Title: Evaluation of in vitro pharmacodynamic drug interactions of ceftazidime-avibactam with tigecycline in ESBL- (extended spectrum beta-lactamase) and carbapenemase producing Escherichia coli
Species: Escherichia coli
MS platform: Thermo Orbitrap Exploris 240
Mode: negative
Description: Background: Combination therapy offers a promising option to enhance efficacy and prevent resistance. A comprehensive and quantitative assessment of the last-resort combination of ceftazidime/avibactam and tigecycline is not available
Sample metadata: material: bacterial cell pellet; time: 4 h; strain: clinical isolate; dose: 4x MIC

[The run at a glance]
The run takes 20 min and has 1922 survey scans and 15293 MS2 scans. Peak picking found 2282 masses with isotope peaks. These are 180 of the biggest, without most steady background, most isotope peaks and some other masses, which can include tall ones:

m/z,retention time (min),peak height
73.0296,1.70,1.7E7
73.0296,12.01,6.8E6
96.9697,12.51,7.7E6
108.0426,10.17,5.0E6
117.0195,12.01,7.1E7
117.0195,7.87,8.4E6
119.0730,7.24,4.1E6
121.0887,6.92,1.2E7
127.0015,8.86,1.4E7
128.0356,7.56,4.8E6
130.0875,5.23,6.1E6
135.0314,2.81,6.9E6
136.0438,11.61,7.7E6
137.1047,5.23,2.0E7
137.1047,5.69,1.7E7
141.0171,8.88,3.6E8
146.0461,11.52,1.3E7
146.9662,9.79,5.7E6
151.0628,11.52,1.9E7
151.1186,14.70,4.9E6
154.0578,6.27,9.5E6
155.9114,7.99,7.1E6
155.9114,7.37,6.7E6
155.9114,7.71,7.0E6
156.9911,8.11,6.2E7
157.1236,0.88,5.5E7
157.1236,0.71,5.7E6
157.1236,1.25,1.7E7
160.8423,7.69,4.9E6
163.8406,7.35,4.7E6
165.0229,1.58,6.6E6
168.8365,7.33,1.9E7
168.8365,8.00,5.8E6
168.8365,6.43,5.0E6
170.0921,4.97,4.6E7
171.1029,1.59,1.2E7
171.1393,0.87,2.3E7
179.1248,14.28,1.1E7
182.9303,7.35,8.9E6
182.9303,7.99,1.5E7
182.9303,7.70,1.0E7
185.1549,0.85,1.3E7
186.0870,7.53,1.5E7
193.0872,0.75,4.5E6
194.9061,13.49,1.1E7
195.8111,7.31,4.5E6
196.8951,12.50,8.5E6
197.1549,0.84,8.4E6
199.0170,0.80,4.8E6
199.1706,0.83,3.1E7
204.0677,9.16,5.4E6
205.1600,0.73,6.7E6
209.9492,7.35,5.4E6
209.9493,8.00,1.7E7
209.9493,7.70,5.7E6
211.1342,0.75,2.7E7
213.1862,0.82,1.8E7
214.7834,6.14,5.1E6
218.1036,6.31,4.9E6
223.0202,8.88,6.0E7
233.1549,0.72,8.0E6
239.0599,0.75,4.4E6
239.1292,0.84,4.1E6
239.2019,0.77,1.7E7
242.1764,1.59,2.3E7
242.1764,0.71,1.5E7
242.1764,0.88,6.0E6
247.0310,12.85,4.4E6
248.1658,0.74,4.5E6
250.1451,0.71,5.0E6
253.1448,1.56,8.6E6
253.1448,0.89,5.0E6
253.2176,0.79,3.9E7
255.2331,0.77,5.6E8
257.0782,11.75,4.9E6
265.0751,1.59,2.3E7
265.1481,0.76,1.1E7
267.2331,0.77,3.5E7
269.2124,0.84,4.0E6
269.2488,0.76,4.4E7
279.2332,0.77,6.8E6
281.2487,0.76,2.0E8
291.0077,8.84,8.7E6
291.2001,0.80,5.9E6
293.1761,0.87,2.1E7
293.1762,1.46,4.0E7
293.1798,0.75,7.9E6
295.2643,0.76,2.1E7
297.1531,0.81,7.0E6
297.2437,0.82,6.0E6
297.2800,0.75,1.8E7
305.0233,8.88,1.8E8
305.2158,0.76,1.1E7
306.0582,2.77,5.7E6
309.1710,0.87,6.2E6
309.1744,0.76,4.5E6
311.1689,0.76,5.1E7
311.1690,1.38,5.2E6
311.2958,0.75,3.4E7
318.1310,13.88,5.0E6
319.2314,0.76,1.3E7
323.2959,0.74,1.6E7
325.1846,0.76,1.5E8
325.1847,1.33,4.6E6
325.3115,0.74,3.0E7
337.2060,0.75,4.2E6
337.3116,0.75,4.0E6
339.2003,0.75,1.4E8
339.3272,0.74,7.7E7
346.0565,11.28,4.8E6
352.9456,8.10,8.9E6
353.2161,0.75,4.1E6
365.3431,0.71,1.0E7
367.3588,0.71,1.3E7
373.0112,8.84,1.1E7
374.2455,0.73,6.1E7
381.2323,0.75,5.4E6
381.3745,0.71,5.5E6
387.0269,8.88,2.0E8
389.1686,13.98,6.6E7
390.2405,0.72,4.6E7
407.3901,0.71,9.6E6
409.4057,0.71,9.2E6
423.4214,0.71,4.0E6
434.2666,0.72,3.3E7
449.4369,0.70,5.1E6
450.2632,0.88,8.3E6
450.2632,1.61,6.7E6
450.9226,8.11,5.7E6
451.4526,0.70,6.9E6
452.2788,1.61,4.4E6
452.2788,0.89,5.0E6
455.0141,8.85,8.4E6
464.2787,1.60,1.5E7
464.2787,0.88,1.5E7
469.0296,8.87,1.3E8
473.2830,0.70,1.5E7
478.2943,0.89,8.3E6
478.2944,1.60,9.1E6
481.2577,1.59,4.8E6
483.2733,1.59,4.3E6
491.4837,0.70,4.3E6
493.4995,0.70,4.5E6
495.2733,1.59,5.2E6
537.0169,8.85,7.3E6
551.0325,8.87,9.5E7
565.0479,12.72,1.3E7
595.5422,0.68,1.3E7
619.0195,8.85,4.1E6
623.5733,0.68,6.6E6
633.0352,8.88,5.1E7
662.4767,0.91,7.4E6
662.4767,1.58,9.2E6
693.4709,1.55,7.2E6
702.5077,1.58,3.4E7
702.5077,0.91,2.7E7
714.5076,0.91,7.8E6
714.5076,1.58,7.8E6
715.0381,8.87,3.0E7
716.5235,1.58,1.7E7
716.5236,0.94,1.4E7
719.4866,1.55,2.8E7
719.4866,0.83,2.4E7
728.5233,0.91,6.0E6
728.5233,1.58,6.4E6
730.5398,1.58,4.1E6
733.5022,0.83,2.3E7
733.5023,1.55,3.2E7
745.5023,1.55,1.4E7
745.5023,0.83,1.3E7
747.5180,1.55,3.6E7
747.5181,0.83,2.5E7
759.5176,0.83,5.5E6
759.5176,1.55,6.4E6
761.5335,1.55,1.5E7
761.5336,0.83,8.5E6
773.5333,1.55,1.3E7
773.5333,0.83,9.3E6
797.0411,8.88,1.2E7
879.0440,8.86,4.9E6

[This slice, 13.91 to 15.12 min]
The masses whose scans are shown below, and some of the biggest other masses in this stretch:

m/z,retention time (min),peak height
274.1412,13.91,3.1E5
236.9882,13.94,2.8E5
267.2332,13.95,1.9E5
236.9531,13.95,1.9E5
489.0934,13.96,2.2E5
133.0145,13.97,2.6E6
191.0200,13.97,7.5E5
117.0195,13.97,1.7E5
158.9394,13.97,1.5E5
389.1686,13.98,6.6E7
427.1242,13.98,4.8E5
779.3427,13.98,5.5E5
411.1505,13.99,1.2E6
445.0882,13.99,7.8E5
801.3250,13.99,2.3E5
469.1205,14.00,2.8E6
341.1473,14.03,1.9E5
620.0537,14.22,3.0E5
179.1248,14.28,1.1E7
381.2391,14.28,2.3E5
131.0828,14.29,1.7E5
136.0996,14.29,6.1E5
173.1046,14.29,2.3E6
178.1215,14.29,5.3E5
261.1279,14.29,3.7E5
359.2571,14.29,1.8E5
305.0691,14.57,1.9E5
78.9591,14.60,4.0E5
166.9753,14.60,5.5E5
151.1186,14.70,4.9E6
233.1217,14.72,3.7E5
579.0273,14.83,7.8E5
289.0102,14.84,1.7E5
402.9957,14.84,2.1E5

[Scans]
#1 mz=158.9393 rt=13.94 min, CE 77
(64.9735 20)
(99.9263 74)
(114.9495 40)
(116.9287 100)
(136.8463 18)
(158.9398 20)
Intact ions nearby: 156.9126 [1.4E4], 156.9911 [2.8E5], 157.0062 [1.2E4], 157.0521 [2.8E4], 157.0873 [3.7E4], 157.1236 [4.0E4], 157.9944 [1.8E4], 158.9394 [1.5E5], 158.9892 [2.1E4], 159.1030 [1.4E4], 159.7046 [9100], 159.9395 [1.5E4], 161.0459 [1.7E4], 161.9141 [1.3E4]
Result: Likely metal adduct ion. Estimated probability 0.82.

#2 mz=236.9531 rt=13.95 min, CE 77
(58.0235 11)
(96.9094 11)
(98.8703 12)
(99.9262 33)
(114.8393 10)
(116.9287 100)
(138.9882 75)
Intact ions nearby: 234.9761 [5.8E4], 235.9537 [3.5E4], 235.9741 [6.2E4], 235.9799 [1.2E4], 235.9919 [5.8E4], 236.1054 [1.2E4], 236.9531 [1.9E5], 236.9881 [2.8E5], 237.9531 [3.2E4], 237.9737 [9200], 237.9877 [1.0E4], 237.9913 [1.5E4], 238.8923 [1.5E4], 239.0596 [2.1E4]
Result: Likely inorganic or metal-containing ion. Estimated probability 0.80. The spectrum may be mixed.

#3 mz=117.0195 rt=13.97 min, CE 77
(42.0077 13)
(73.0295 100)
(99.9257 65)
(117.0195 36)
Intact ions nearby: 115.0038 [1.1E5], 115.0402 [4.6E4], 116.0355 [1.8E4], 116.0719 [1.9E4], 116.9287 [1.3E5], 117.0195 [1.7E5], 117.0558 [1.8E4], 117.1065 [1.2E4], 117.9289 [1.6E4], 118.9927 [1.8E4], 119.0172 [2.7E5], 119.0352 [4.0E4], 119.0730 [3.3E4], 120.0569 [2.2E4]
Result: Composition C4H5O4-; not identified further. Estimated probability 1.00.
Peaks: 117.0195 C4H5O4- precursor; 73.0295 C3H5O2- (CO2 lost)

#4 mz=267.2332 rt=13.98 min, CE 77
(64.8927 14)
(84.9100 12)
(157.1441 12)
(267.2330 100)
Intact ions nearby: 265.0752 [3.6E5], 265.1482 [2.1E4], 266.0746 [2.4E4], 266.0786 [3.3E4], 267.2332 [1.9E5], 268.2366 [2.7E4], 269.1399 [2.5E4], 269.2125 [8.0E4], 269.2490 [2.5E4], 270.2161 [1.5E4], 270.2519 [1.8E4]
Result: Ion formula probably C17H31O2-.

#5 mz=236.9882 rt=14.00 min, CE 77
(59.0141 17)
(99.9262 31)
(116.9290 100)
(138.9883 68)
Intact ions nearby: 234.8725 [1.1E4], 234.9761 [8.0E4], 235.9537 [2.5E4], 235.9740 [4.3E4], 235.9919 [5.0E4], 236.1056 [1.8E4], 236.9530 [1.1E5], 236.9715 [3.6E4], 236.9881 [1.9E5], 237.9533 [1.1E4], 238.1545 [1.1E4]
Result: Likely inorganic or metal-containing ion. Estimated probability 0.80.

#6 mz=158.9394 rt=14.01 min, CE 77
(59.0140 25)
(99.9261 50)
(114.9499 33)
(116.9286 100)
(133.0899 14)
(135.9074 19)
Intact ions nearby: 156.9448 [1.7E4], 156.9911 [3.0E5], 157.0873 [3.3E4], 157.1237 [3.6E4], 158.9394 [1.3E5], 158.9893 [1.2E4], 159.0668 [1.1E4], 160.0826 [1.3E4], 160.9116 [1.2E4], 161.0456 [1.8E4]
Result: Likely inorganic or metal-containing ion. Estimated probability 0.80.

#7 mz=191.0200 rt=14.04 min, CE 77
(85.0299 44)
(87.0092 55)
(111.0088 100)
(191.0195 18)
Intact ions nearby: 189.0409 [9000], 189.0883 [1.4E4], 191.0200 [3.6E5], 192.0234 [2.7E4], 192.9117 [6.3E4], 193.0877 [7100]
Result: Tentatively Citric acid, O=C(O)CC(O)(CC(=O)O)C(=O)O or a related isomer (C6H8O7, [M-H]-). Estimated probability 0.64.
Peaks: 191.0195 C6H7O7- precursor; 111.0088 C5H3O3- (CH4O4 lost); 87.0092 C3H3O3-; 85.0299 C4H5O2-
Ranked candidates for C6H8O7 [M-H]-: Citric acid, O=C(O)CC(O)(CC(=O)O)C(=O)O 43%; none of these 57%

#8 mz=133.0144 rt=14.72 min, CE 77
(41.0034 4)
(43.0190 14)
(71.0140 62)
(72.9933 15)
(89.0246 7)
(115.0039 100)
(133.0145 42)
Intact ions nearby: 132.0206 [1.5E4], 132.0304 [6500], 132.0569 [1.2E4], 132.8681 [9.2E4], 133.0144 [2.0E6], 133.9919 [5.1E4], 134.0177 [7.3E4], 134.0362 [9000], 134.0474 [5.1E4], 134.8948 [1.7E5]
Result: [M-H]-, C4H6O5, O=C(O)CC(O)C(=O)O, Malic acid [level 2].
Peaks: 133.0145 C4H5O5- precursor; 115.0039 C4H3O4- (H2O lost); 89.0246 C3H5O3- (CO2 lost); 72.9933 C2HO3- (C2H4O2 lost); 71.0140 C3H3O2- (CH2O3 lost); 43.0190 C2H3O- (C2H2O4 lost); 41.0034 C2HO- (C2H4O4 lost)

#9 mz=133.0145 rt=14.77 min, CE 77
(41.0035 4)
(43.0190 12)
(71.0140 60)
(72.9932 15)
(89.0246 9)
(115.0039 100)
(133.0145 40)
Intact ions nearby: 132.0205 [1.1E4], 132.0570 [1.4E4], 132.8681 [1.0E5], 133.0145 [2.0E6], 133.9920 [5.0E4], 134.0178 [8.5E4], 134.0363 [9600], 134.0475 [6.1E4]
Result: [M-H]- of Malic acid (C4H6O5); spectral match. O=C(O)CC(O)C(=O)O.
Peaks: 133.0145 C4H5O5- precursor; 115.0039 C4H3O4- (H2O lost); 89.0246 C3H5O3- (CO2 lost); 72.9932 C2HO3- (C2H4O2 lost); 71.0140 C3H3O2- (CH2O3 lost); 43.0190 C2H3O- (C2H2O4 lost); 41.0035 C2HO- (C2H4O4 lost)

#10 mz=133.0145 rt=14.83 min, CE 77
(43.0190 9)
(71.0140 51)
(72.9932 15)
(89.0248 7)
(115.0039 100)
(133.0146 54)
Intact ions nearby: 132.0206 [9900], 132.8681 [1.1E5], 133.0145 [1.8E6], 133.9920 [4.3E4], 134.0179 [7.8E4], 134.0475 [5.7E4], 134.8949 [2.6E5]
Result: Putatively Malic acid (C4H6O5, [M-H]-): O=C(O)CC(O)C(=O)O.
Peaks: 133.0146 C4H5O5- precursor; 115.0039 C4H3O4- (H2O lost); 89.0248 C3H5O3- (CO2 lost); 72.9932 C2HO3- (C2H4O2 lost); 71.0140 C3H3O2- (CH2O3 lost); 43.0190 C2H3O- (C2H2O4 lost)

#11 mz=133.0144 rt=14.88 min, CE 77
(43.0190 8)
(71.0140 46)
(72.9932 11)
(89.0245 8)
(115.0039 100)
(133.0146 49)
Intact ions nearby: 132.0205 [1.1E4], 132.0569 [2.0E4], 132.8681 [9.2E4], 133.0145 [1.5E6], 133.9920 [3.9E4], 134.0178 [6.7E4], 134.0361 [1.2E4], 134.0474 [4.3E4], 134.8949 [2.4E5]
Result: Malic acid, C4H6O5, [M-H]-, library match (level 2). SMILES O=C(O)CC(O)C(=O)O.
Peaks: 133.0146 C4H5O5- precursor; 115.0039 C4H3O4- (H2O lost); 89.0245 C3H5O3- (CO2 lost); 72.9932 C2HO3- (C2H4O2 lost); 71.0140 C3H3O2- (CH2O3 lost); 43.0190 C2H3O- (C2H2O4 lost)

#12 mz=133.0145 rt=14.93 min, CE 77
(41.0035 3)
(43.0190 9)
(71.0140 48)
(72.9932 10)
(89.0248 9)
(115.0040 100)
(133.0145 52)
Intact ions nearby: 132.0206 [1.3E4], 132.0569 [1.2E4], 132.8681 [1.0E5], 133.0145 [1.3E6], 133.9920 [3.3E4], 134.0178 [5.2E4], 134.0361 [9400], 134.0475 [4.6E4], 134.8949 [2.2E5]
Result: [M-H]-, C4H6O5, OC(CC(=O)O)C(=O)O, Malic acid [level 2].
Peaks: 133.0145 C4H5O5- precursor; 115.0040 C4H3O4- (H2O lost); 89.0248 C3H5O3- (CO2 lost); 72.9932 C2HO3- (C2H4O2 lost); 71.0140 C3H3O2- (CH2O3 lost); 43.0190 C2H3O- (C2H2O4 lost); 41.0035 C2HO- (C2H4O4 lost)

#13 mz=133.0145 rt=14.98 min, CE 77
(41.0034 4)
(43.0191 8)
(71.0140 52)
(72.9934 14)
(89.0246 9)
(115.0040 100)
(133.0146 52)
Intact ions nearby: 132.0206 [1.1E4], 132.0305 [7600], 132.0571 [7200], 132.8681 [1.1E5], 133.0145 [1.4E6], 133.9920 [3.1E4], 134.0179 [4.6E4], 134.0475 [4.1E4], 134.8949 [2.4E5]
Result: Malic acid, C4H6O5, [M-H]-, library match (level 2). SMILES O=C(O)CC(O)C(=O)O.
Peaks: 133.0146 C4H5O5- precursor; 115.0040 C4H3O4- (H2O lost); 89.0246 C3H5O3- (CO2 lost); 72.9934 C2HO3- (C2H4O2 lost); 71.0140 C3H3O2- (CH2O3 lost); 43.0191 C2H3O- (C2H2O4 lost); 41.0034 C2HO- (C2H4O4 lost)

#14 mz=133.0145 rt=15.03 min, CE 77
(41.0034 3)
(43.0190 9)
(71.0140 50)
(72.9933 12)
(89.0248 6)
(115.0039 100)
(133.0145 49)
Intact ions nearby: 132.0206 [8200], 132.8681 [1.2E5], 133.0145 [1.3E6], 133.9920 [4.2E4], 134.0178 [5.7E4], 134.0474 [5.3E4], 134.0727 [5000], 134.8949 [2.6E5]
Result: [M-H]- of Malic acid (C4H6O5); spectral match. O=C(O)CC(O)C(=O)O.
Peaks: 133.0145 C4H5O5- precursor; 115.0039 C4H3O4- (H2O lost); 89.0248 C3H5O3- (CO2 lost); 72.9933 C2HO3- (C2H4O2 lost); 71.0140 C3H3O2- (CH2O3 lost); 43.0190 C2H3O- (C2H2O4 lost); 41.0034 C2HO- (C2H4O4 lost)

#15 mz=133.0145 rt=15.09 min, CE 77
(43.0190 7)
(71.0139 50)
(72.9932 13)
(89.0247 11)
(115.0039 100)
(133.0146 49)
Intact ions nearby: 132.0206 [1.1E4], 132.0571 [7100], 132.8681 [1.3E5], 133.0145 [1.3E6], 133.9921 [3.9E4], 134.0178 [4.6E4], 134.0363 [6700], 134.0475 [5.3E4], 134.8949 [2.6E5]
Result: Putatively Malic acid (C4H6O5, [M-H]-): O=C(O)CC(O)C(=O)O.
Peaks: 133.0146 C4H5O5- precursor; 115.0039 C4H3O4- (H2O lost); 89.0247 C3H5O3- (CO2 lost); 72.9932 C2HO3- (C2H4O2 lost); 71.0139 C3H3O2- (CH2O3 lost); 43.0190 C2H3O- (C2H2O4 lost)

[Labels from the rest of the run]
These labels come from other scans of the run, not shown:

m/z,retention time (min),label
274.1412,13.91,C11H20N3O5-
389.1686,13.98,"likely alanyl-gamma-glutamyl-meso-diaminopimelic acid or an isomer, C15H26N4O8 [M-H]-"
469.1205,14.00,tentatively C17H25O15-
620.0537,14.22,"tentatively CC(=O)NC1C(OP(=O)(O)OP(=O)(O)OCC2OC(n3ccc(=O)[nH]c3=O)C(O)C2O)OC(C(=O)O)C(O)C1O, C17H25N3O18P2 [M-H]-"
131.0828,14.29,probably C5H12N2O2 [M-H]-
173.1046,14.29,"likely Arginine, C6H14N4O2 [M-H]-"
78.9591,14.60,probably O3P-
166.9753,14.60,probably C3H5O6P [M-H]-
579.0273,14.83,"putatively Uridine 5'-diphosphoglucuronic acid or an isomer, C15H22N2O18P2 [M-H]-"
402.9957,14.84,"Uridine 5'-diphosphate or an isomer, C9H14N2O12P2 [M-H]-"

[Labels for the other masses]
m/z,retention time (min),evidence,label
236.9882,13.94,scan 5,probably an inorganic or metal-containing ion
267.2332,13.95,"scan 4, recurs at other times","tentatively C17H31O2- (perhaps background, or a peak's tail)"
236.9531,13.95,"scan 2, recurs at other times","probably an inorganic or metal-containing ion (perhaps background, or a peak's tail)"
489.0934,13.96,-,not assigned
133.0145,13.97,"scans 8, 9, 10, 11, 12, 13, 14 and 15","putatively Malic acid, C4H6O5 [M-H]-"
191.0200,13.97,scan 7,"tentatively Citric acid or an isomer, C6H8O7 [M-H]-"
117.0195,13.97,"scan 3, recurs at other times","C4H5O4- (perhaps background, or a peak's tail)"
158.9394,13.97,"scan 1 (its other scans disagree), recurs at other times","probably a metal adduct ion (perhaps background, or a peak's tail)"
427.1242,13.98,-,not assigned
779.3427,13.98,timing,probably [2M-H]- of the molecule that gives 389.1686 (C15H26N4O8)
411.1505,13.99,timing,probably [M+Na-2H]- of the molecule that gives 389.1686 (C15H26N4O8)
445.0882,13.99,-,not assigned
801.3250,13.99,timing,probably [2M+Na-2H]- of the molecule that gives 389.1686 (C15H26N4O8)
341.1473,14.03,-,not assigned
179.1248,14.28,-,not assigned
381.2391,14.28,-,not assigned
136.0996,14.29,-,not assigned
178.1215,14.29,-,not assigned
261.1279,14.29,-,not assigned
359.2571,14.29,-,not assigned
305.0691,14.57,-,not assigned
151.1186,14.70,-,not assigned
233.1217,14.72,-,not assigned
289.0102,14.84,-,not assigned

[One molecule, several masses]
- At 13.98 min, 4 masses probably come from one molecule, likely alanyl-gamma-glutamyl-meso-diaminopimelic acid or an isomer (C15H26N4O8): 389.1686 [M-H]-, 411.1505 [M+Na-2H]-, 779.3427 [2M-H]- and 801.3250 [2M+Na-2H]-.